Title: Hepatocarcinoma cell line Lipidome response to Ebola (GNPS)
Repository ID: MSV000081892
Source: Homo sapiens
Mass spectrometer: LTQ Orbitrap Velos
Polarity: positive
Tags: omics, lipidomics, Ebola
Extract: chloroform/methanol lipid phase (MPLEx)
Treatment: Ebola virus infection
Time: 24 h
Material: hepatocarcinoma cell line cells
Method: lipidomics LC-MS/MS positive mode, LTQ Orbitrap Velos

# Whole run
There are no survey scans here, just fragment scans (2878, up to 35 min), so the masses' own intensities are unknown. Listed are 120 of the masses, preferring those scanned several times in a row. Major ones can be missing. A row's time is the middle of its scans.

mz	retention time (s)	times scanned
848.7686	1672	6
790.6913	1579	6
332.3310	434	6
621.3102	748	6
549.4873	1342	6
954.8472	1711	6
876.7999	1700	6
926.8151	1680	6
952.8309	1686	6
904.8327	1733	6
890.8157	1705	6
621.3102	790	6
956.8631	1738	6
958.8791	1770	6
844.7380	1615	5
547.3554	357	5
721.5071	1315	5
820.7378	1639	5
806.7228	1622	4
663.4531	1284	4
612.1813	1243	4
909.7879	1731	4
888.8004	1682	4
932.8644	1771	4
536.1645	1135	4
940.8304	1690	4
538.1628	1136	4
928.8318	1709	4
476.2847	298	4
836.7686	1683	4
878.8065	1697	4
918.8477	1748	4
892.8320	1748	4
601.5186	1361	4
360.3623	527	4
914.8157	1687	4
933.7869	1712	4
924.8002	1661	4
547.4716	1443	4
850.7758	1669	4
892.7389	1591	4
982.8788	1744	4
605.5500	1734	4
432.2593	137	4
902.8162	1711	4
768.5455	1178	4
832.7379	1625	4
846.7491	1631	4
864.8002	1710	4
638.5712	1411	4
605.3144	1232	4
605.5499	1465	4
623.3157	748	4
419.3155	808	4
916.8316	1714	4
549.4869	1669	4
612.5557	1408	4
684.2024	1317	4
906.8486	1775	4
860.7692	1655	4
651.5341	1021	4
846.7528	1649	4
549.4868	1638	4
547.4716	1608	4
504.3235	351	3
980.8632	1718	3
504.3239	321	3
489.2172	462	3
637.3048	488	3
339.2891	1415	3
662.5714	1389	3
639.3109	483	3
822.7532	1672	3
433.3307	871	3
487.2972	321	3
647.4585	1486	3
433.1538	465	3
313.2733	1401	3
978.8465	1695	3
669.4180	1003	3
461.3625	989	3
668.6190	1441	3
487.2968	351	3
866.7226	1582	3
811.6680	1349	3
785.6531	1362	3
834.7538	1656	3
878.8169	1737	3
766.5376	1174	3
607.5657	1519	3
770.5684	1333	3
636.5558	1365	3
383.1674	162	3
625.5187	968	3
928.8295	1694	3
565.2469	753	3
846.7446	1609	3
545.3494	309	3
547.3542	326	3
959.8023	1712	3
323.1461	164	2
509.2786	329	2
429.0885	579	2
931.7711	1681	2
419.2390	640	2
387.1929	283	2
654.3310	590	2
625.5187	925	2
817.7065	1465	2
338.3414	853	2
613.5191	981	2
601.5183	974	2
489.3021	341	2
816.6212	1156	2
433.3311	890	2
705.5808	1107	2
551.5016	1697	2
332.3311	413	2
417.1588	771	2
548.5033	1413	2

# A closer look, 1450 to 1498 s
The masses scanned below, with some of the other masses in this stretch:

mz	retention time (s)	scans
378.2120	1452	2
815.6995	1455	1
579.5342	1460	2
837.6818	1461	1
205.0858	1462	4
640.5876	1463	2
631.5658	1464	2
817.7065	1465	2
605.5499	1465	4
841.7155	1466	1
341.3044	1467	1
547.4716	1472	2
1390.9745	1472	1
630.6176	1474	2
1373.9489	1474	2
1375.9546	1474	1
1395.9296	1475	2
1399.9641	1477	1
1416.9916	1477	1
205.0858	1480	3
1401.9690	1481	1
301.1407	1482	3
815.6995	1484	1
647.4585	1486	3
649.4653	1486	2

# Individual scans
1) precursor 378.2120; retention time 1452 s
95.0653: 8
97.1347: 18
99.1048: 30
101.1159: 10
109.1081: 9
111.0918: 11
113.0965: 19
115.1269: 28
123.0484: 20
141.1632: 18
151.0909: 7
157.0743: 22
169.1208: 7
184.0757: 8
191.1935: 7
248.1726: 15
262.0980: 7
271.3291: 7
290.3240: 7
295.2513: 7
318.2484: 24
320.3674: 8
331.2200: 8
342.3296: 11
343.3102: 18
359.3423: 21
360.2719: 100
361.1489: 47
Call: Low-mass fragments fit 113.0965 C7H13O+, 111.0918 C6H11N2+. No confident formula. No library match.

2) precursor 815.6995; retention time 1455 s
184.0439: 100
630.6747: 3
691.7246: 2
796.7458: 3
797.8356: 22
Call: Ion C47H96N2O6P+, likely [M+H]+ of C47H95N2O6P; structure open. Class: Sphingolipids. A better scan would help confirm this.

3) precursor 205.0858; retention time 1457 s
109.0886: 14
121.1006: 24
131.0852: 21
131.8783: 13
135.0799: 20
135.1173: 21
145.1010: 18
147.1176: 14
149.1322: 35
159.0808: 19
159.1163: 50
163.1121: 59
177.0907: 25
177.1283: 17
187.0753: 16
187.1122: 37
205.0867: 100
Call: The ion is C12H13O3+. A better scan would help confirm this.

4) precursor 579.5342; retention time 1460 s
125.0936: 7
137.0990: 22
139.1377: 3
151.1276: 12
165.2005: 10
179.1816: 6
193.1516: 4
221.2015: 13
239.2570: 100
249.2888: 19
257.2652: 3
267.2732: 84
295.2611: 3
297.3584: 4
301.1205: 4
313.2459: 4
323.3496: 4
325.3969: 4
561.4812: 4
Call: The ion is C37H71O4+. A better scan would help confirm this.

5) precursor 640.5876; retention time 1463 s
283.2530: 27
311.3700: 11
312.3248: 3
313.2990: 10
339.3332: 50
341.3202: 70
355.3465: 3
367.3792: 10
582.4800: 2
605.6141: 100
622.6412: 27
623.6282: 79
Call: Best ion formula, uncertain: C39H78NO5+. Some main peaks are unassigned, so the spectrum may be mixed.

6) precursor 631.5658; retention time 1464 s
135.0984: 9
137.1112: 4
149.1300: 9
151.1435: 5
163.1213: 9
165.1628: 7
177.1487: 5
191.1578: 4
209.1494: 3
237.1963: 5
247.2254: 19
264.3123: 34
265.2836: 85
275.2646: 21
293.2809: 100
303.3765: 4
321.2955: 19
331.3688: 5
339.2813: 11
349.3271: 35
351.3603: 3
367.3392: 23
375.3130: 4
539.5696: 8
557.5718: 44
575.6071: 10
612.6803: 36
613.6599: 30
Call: Best ion formula, uncertain: C41H75O4+. Some main peaks are unassigned, so the spectrum may be mixed.

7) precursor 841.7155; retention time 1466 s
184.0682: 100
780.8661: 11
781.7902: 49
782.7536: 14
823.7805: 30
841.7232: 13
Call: Best ion formula, uncertain: C49H98N2O6P+. A better scan would help confirm this.

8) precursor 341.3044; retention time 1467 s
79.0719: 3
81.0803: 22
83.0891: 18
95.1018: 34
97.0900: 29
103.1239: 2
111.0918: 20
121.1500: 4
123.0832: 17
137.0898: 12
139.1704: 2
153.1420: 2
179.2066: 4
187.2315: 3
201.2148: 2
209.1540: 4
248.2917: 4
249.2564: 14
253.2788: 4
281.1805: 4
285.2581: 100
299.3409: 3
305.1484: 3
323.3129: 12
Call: Best ion formula, uncertain: C21H41O3+. Some main peaks are unassigned, so the spectrum may be mixed.

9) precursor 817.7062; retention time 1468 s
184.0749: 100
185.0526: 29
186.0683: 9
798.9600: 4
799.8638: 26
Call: A weak lead: SM 42:1;O2, C47H95N2O6P, [M+H]+. What was isolated is the M+2 isotope of that ion.

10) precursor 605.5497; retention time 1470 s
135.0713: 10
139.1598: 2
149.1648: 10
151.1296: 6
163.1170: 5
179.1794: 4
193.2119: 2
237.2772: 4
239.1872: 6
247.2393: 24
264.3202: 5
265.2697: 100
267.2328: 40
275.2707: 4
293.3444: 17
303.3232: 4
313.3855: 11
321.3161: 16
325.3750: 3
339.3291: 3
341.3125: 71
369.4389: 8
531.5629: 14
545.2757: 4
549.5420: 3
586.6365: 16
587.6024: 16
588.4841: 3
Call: Best ion formula, uncertain: C39H73O4+.

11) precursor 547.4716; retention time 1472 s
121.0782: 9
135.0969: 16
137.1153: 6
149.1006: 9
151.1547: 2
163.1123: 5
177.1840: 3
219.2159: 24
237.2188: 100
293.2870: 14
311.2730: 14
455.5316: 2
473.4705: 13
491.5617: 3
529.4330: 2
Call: Best ion formula, uncertain: C35H63O4+. Some main peaks are unassigned, so the spectrum may be mixed.

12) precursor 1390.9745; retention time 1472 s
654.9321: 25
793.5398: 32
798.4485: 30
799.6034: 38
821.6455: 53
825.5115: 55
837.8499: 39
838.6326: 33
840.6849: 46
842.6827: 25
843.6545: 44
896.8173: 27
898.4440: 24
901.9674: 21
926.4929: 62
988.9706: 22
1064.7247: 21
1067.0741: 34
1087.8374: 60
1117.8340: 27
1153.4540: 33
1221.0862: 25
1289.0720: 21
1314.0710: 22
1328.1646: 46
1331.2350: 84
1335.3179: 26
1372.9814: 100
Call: Best ion formula, uncertain: C75H142NO17P2+. Another ion of the same compound would help confirm this.

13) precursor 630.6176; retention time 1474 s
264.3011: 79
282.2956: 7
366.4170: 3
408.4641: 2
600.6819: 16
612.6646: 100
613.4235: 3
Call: The ion is C42H80NO2+. A better scan would help confirm this. Some main peaks are unassigned, so the spectrum may be mixed.

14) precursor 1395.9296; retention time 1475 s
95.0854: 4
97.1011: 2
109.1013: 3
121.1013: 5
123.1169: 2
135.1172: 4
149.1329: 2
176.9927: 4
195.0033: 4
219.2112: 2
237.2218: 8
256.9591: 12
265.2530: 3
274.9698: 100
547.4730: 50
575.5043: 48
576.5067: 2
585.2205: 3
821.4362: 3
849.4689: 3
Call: Ion C75H138NaO17P2+, likely [M+Na]+ of C75H138O17P2; structure open.
Annotated peaks: 95.0854 C7H11+; 121.1013 C9H13+; 135.1172 C10H15+; 176.9927 C3H7NaO5P+; 195.0033 C3H9NaO6P+; 237.2218 C16H29O+; 256.9591 C3H8NaO8P2+; 274.9698 C3H10NaO9P2+

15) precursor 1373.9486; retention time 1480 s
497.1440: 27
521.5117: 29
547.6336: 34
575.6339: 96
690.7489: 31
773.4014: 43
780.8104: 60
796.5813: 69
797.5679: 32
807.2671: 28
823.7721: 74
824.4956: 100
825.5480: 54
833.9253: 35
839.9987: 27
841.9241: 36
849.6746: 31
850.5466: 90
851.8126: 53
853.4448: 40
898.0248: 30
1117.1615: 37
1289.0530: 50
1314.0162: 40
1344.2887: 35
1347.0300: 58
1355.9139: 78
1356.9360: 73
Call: Comes out with scan 14, and the two masses fit one molecule, C75H138O17P2, as [M+Na]+ there and [M+H]+ here. That would make the ion C75H139O17P2+.

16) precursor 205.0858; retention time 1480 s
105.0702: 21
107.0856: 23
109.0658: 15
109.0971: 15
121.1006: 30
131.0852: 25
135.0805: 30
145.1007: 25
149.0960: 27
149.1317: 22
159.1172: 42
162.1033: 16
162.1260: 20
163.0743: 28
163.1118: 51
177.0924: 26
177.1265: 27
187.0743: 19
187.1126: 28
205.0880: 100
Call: Best ion formula, uncertain: C12H13O3+.

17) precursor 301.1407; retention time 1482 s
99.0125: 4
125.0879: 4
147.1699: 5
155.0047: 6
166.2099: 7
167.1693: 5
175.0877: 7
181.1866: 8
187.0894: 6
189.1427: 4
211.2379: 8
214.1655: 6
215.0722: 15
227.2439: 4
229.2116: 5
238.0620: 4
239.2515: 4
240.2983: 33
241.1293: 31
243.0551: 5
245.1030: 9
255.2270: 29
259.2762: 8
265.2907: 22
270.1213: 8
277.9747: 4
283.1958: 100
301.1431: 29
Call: The ion is C16H22NaO4+. Another ion of the same compound would help confirm this. Some main peaks are unassigned, so the spectrum may be mixed.

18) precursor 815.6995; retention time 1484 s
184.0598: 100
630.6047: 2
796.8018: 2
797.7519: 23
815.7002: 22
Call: Best ion formula, uncertain: C47H96N2O6P+. A better scan would help confirm this.

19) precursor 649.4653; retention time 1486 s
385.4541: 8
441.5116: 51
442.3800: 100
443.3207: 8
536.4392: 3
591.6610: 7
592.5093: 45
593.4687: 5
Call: Best ion formula, uncertain: C42H64O3P+. What was isolated is the M+2 isotope of that ion.

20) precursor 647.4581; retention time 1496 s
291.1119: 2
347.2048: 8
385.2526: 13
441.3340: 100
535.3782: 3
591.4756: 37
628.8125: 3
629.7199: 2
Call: Best ion formula, uncertain: C42H64O3P+. A better scan would help confirm this.

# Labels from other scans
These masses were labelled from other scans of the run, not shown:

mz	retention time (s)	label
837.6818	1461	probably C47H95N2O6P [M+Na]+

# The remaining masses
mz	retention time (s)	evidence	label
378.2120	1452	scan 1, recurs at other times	unknown (perhaps background, or a peak's tail)
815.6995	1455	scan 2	probably C47H95N2O6P [M+H]+
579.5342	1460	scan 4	probably C37H71O4+
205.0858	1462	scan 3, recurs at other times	probably C12H13O3+ (perhaps background, or a peak's tail)
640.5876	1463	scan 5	tentatively C39H78NO5+ (the spectrum may be mixed)
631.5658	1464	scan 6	tentatively C41H75O4+ (the spectrum may be mixed)
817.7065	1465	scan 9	perhaps an isotope peak of C47H96N2O6P+
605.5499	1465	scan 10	tentatively C39H73O4+
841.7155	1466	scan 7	tentatively C49H98N2O6P+
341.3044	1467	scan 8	tentatively C21H41O3+ (the spectrum may be mixed)
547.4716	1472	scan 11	tentatively C35H63O4+ (the spectrum may be mixed)
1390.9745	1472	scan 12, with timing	probably [M+NH4]+ of the molecule that gives 1395.9296 (C75H138O17P2)
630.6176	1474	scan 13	probably C42H80NO2+ (the spectrum may be mixed)
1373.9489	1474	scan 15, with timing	probably [M+H]+ of the molecule that gives 1395.9296 (C75H138O17P2)
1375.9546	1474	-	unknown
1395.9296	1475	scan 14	probably C75H138O17P2 [M+Na]+
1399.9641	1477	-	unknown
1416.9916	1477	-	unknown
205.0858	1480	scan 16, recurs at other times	tentatively C12H13O3+ (perhaps background, or a peak's tail)
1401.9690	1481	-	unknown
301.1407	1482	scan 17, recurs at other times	probably C16H22NaO4+ (the spectrum may be mixed) (perhaps background, or a peak's tail)
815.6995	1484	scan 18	tentatively C47H96N2O6P+
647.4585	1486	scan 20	tentatively C42H64O3P+
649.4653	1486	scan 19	perhaps an isotope peak of C42H64O3P+

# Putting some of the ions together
- At 1475 s, 3 masses probably come from one molecule, C75H138O17P2: 1395.9296 [M+Na]+, 1373.9489 [M+H]+ and 1390.9745 [M+NH4]+.